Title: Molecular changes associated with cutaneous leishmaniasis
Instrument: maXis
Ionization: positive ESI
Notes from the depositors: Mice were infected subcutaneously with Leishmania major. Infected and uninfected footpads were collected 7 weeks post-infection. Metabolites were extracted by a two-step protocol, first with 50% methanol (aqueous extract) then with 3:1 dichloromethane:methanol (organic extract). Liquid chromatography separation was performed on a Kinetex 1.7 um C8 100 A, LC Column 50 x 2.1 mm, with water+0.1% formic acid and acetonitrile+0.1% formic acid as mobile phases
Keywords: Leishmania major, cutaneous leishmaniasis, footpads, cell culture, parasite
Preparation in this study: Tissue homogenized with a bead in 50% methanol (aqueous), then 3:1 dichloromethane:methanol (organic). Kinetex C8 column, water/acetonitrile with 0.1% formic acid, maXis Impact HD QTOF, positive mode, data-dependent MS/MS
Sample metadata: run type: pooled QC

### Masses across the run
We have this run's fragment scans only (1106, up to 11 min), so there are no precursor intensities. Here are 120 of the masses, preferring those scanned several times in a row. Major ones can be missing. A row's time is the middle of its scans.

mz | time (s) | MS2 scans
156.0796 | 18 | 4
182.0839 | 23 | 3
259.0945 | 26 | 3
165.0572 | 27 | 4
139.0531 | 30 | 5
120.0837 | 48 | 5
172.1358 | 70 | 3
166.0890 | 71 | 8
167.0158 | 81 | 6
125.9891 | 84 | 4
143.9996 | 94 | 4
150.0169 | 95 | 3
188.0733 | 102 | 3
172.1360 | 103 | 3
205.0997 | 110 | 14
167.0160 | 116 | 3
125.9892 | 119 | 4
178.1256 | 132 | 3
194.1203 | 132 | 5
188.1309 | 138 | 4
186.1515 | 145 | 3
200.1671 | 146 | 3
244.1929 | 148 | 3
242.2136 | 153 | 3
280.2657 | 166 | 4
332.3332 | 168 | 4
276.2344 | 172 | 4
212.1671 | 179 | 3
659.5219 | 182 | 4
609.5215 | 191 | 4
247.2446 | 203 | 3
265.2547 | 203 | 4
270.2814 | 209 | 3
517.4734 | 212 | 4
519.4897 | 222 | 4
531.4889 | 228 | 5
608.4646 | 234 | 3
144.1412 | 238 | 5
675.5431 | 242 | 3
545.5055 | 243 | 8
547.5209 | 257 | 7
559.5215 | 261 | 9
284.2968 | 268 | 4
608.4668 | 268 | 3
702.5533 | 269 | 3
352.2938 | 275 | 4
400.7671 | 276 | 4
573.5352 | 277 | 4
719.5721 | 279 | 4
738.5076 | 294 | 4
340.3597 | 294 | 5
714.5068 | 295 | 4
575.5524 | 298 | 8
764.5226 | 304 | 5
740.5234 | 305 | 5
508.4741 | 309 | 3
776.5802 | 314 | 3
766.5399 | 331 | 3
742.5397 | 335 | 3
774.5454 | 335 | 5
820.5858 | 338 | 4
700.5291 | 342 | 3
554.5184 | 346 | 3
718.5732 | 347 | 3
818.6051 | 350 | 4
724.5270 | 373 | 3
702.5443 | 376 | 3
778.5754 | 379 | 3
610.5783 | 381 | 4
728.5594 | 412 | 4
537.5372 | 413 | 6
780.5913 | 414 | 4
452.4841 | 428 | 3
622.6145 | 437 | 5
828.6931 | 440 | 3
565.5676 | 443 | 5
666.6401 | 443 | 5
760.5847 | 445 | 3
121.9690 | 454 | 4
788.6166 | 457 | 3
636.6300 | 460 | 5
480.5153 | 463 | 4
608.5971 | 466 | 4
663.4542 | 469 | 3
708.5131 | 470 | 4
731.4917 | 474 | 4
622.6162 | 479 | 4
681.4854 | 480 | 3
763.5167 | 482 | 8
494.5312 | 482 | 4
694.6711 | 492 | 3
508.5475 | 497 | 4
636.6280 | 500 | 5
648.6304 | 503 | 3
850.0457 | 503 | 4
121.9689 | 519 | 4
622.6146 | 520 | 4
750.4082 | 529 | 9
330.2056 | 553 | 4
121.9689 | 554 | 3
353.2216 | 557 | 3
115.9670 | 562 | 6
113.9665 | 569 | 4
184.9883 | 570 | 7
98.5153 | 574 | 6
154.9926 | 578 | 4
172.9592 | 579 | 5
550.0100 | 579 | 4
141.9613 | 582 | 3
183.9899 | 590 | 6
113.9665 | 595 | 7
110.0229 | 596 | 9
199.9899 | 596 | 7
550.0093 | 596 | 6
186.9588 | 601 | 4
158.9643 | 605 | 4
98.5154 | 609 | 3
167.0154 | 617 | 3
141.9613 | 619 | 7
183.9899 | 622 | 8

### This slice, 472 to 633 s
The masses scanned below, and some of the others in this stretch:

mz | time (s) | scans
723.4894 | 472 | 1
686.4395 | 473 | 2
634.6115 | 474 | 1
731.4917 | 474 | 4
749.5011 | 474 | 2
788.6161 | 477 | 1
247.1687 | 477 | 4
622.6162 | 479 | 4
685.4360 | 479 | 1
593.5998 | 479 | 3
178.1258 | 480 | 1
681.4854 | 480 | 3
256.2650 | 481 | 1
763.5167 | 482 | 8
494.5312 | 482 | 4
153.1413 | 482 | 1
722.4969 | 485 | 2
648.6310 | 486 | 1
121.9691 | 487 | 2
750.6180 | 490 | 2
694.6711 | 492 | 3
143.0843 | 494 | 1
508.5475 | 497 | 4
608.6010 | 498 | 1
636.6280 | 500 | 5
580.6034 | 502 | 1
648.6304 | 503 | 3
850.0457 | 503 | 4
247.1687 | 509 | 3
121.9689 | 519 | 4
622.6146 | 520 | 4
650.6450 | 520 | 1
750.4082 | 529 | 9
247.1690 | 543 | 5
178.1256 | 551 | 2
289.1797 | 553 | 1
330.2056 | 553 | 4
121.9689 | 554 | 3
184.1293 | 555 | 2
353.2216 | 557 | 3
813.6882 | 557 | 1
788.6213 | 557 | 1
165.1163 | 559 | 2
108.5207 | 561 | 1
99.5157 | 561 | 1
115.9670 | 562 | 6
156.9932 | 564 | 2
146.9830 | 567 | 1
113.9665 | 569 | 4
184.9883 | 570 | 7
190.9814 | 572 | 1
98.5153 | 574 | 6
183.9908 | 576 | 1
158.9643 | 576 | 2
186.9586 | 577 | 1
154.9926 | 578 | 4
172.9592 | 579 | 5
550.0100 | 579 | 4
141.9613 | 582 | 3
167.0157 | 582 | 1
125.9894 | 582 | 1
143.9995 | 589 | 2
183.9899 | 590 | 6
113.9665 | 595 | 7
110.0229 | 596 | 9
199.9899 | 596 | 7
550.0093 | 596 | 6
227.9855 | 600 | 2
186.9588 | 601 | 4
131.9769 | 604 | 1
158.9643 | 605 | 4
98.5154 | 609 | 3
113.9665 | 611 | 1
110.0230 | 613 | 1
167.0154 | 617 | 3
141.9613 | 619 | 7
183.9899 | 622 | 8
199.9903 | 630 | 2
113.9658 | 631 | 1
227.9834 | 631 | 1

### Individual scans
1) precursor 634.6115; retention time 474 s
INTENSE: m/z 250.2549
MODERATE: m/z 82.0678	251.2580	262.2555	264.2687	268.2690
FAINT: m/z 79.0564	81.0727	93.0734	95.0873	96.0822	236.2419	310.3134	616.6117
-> Likely formula C41H79NO3 ([M+H]+, ion C41H80NO3+). Confidence 0.88. Class: Sphingolipids. This scan alone may not settle the call.
Fragment ions: 310.3134 C20H40NO+; 264.2687 C18H34N+; 250.2549 C17H32N+; 96.0822 C6H10N+

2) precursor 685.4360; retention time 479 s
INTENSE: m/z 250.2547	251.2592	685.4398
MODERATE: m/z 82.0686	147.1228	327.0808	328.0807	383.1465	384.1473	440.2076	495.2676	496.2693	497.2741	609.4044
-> Best ion formula, uncertain: C42H63NaO4P+.

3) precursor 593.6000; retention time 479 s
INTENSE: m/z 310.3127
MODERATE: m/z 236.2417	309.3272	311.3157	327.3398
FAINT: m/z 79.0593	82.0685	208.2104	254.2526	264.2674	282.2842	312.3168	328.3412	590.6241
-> [M+H]+ of C38H76N2O2; a weak lead is CCCCCCCCCCCCCCCCCC(=O)NCCNC(=O)CCCCCCCCCCCCCCCCC or something close to it. This scan alone may not settle the call. Confidence 0.55.
Fragment ions: 327.3398 C20H43N2O+; 310.3127 C20H40NO+; 309.3272 C20H41N2+

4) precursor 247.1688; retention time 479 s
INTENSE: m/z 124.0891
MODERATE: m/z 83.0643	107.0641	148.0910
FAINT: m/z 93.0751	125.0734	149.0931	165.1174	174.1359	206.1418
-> Best ion formula, uncertain: C12H19N6+. The call may need more than this one scan. Much of the strong signal is not assigned to this ion.

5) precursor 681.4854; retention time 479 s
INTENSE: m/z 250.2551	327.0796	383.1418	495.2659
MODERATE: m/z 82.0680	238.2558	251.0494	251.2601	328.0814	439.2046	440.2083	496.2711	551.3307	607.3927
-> Best ion formula, uncertain: C42H67NO4P+. What was isolated is the M+1 isotope of that ion. Confidence 0.66.

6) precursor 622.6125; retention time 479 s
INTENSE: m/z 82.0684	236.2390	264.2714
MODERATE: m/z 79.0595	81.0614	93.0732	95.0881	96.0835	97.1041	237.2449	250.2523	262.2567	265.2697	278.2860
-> The ion is C40H80NO3+. This scan alone may not settle the call. Much of the strong signal is not assigned to this ion.

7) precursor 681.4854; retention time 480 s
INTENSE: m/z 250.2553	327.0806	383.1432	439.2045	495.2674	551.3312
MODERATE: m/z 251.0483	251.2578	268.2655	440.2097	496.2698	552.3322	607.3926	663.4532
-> Best ion formula, uncertain: C42H67NO4P+. What was isolated is the M+1 isotope of that ion. Confidence 0.62.

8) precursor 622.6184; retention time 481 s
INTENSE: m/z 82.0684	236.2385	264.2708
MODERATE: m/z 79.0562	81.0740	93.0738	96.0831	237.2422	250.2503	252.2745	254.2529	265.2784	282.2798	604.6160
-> Best ion formula, uncertain: C40H80NO3+. This scan alone may not settle the call.

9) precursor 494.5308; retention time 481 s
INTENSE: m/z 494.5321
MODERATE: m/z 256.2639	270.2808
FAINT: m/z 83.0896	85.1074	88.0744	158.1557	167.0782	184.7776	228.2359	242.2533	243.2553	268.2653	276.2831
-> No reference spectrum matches. Formula candidates: C33H68NO+ 0.16.

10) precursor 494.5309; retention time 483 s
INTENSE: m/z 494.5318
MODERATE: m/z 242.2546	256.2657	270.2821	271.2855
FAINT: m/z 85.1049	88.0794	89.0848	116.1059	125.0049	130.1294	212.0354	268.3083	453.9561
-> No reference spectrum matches. No formula scored well.

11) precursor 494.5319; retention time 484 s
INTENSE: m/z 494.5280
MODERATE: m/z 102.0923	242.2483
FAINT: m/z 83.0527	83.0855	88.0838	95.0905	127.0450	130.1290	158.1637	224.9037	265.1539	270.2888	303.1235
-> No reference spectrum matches. No formula scored well. Fragments with one fitting formula: 102.0923 C5H12NO+, 83.0855 C6H11+.

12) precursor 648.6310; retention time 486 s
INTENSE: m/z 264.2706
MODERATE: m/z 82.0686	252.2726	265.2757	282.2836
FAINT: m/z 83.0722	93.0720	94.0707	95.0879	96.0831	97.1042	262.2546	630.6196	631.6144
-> Likely formula C42H81NO3 ([M+H]+, ion C42H82NO3+). Confidence 0.88. Class: Sphingolipids. This scan alone may not settle the call.
Fragment ions: 630.6196 C42H80NO2+; 264.2706 C18H34N+; 262.2546 C18H32N+

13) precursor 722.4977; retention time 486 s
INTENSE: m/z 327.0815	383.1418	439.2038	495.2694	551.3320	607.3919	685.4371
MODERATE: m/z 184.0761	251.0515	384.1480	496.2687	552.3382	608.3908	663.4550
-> Best ion formula, uncertain: C37H73NO10P+. This scan alone may not settle the call.

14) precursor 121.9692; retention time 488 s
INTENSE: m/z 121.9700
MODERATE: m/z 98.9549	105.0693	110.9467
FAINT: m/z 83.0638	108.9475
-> Reads as iron adduct ion (FeC4H4N+). This scan alone may not settle the call. Confidence 0.92.

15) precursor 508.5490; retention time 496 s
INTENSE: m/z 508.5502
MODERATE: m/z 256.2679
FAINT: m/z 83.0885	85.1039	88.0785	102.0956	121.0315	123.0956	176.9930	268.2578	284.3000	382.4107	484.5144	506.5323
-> Best ion formula, uncertain: C34H70NO+. This scan alone may not settle the call.

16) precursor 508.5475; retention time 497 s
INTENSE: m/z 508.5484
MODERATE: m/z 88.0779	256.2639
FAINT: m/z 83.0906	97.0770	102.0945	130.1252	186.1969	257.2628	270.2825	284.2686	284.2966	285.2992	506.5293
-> Best ion formula, uncertain: C34H70NO+. This scan alone may not settle the call.

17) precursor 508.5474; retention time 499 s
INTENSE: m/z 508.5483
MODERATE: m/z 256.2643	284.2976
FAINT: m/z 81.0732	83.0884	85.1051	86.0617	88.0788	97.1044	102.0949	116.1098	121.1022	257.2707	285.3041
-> Best ion formula, uncertain: C34H70NO+. This scan alone may not settle the call. Confidence 0.72.
Fragment ions: 508.5483 C34H70NO+ (precursor); 256.2643 C16H34NO+; 121.1022 C9H13+
Chance of each structure for C34H69NO [M+H]+: N-octadecylhexadecanamide, CCCCCCCCCCCCCCCCCCNC(=O)CCCCCCCCCCCCCCC (0.25); N-hexadecyloctadecanamide, CCCCCCCCCCCCCCCCCC(=O)NCCCCCCCCCCCCCCCC (0.05); not listed (0.70)

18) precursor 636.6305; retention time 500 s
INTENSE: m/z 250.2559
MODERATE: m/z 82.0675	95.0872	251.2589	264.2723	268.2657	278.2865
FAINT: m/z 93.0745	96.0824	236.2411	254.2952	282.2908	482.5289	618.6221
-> The ion is C41H82NO3+. Much of the strong signal is not assigned to this ion.

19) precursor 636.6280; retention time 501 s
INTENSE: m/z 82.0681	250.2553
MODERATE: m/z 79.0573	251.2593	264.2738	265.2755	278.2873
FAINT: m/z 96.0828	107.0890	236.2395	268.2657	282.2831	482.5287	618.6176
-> Likely formula C41H81NO3 ([M+H]+, ion C41H82NO3+).

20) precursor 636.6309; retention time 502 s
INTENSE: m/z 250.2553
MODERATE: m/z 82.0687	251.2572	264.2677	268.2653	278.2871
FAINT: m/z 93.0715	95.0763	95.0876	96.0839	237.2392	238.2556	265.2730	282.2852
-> Likely formula C41H81NO3 ([M+H]+, ion C41H82NO3+). Confidence 0.88.
Fragment ions: 268.2653 C17H34NO+; 264.2677 C18H34N+; 250.2553 C17H32N+

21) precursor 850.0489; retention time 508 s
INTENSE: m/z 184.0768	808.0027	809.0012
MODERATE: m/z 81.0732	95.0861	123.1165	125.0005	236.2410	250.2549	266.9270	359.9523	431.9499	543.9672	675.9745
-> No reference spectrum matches. No formula scored well. Losses from the precursor: C3H6 to 808.0027. Fragments with one fitting formula: 95.0861 C7H11+.

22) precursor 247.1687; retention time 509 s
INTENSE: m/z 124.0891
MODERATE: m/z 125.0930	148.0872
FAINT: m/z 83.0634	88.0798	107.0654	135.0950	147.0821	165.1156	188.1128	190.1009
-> Best ion formula, uncertain: C16H23O2+. This scan alone may not settle the call. Confidence 0.77.

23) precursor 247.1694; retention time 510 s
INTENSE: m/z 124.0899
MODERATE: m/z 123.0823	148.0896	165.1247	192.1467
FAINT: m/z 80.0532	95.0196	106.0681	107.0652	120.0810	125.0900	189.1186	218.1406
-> Best ion formula, uncertain: C16H23O2+. This scan alone may not settle the call. Much of the strong signal is not assigned to this ion.

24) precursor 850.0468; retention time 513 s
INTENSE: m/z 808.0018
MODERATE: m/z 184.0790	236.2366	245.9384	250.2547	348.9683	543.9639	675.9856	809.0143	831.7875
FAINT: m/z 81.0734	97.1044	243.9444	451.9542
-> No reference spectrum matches. No formula scored well. Losses from the precursor: C3H6 to 808.0018.

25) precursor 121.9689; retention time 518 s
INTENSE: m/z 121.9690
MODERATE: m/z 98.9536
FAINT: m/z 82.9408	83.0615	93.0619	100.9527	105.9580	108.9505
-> Reads as inorganic or metal-containing ion. Confidence 0.80.

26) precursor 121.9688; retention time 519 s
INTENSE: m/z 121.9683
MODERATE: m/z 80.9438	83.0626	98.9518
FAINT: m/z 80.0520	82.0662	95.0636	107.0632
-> Reads as iron adduct ion (FeC4H4N+). Confidence 0.96.

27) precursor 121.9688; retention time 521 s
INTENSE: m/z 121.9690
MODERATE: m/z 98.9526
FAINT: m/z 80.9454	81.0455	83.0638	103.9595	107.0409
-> Reads as inorganic or metal-containing ion. Confidence 0.80.

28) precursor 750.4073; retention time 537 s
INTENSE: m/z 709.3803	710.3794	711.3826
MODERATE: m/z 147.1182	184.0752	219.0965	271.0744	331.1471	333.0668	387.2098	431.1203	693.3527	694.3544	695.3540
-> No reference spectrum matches. Formula candidates: C39H60NO13+ 0.15. Fragments with one fitting formula: 147.1182 C11H15+.

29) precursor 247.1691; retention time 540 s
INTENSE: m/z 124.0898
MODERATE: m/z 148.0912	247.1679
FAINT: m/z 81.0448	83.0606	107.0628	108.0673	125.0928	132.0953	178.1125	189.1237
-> The ion at 124.0898 would be the monomer if this is a proton-bound dimer. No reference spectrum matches. No formula scored well. Fragments with one fitting formula: 83.0606 C4H7N2+.

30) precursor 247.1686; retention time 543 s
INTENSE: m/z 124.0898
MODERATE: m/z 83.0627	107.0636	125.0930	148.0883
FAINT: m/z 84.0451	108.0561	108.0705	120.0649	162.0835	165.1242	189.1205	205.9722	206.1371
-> Best ion formula, uncertain: C12H19N6+. The call may need more than this one scan. Much of the strong signal is not assigned to this ion.

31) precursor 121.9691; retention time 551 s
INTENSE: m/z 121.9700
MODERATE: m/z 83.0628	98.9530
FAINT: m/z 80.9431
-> Reads as inorganic or metal-containing ion. Confidence 0.80.

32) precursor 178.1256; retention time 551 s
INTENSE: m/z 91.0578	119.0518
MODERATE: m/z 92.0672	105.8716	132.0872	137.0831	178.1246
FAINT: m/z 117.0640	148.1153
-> Best ion formula, uncertain: C8H20NOS+. This scan alone may not settle the call. Confidence 0.63.
Fragment ions: 178.1246 C8H20NOS+ (precursor); 148.1153 C7H18NS+; 119.0518 C5H11OS+; 91.0578 C4H11S+

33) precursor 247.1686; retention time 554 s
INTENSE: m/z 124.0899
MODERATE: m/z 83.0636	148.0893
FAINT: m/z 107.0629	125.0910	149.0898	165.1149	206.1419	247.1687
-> Best ion formula, uncertain: C12H19N6+. The call may need more than this one scan. Much of the strong signal is not assigned to this ion.

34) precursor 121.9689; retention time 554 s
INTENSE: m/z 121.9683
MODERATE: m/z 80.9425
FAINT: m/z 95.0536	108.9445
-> Reads as iron adduct ion (FeC4H4N+). This scan alone may not settle the call. Confidence 0.92.

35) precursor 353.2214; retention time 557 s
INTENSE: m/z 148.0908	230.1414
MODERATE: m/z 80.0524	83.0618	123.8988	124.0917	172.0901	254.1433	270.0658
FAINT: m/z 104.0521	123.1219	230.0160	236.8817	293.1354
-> Best ion formula, uncertain: C22H29N2O2+. This scan alone may not settle the call. Much of the strong signal is not assigned to this ion.

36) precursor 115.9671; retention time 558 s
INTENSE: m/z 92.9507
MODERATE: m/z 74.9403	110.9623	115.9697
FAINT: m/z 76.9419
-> Reads as inorganic or metal-containing ion. Confidence 0.80.

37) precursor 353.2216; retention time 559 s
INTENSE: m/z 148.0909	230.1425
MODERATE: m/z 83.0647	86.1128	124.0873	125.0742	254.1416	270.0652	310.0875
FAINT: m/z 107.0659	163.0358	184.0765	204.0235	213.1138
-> Best ion formula, uncertain: C22H29N2O2+. This scan alone may not settle the call. Much of the strong signal is not assigned to this ion.

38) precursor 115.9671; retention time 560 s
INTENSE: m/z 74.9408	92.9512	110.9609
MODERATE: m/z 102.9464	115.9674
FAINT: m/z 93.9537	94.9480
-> Reads as inorganic or metal-containing ion. Confidence 0.80.

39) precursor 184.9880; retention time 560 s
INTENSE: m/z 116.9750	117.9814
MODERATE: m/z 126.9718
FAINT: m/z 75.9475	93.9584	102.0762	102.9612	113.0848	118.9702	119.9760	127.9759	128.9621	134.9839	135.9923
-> Reads as inorganic or metal-containing ion. Confidence 0.80.

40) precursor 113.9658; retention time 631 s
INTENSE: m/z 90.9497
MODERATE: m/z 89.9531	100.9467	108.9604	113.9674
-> Reads as inorganic or metal-containing ion. Confidence 0.80.

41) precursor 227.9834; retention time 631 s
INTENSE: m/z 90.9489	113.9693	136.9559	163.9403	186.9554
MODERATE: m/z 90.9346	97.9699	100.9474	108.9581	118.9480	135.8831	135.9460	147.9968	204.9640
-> Reads as inorganic or metal-containing ion. This scan alone may not settle the call. Confidence 0.77.

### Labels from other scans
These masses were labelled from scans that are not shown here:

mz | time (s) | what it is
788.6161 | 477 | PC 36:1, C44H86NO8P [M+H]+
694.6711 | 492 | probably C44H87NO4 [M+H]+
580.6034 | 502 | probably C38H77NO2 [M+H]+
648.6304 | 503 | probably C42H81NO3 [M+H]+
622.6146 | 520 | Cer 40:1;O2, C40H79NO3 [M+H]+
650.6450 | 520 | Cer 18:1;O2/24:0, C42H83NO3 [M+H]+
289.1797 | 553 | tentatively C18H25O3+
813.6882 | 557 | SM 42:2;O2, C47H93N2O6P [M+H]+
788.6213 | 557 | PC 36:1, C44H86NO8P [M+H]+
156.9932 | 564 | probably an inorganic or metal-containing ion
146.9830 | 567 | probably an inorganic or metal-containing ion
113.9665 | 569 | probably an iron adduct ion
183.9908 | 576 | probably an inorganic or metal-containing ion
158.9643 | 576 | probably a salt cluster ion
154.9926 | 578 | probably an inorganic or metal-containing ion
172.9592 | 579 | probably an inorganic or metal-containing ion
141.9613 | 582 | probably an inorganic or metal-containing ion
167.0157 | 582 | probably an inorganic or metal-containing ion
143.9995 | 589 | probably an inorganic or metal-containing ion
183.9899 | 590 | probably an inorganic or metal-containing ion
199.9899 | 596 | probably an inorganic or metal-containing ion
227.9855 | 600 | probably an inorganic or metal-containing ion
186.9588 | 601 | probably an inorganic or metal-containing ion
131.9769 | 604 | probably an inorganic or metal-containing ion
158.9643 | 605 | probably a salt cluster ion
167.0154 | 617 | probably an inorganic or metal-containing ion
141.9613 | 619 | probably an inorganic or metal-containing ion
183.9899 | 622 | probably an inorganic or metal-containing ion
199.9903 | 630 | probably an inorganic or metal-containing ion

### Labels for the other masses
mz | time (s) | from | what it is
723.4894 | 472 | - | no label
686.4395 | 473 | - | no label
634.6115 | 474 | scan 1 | probably C41H79NO3 [M+H]+
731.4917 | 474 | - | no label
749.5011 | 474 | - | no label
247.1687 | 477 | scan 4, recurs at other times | tentatively C12H19N6+ (the spectrum may be mixed) (perhaps background, or a peak's tail)
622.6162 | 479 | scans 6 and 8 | probably C40H80NO3+ (the spectrum may be mixed)
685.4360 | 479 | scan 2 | tentatively C42H63NaO4P+
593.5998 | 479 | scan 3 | tentatively CCCCCCCCCCCCCCCCCC(=O)NCCNC(=O)CCCCCCCCCCCCCCCCC or an isomer, C38H76N2O2 [M+H]+, usually a lab contaminant
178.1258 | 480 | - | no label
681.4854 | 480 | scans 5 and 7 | perhaps an isotope peak of C42H67NO4P+
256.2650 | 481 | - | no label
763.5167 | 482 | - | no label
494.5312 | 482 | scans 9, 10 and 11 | no label
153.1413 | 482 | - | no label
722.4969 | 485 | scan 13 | tentatively C37H73NO10P+
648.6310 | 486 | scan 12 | probably C42H81NO3 [M+H]+
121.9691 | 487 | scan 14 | probably an iron adduct ion
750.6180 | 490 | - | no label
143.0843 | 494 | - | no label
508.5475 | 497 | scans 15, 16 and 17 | tentatively C34H70NO+
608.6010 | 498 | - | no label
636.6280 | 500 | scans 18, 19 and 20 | probably C41H81NO3 [M+H]+
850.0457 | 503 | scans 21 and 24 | no label
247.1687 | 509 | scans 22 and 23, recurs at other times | tentatively C16H23O2+ (perhaps background, or a peak's tail)
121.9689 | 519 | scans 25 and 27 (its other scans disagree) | probably an inorganic or metal-containing ion
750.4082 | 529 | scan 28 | no label
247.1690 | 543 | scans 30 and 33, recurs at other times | tentatively C12H19N6+ (the spectrum may be mixed) (perhaps background, or a peak's tail)
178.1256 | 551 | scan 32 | tentatively C8H20NOS+
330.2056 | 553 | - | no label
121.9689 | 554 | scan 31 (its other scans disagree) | probably an inorganic or metal-containing ion
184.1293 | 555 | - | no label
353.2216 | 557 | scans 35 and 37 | tentatively C22H29N2O2+ (the spectrum may be mixed)
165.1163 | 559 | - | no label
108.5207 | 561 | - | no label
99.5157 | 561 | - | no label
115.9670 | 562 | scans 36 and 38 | probably an inorganic or metal-containing ion
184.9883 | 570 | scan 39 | probably an inorganic or metal-containing ion
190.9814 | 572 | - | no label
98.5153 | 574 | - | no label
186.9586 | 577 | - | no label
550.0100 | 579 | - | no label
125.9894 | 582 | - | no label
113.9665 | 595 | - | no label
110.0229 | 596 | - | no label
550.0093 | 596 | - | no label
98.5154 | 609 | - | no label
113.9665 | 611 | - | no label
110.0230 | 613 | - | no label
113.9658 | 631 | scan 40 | probably an inorganic or metal-containing ion
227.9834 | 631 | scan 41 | probably an inorganic or metal-containing ion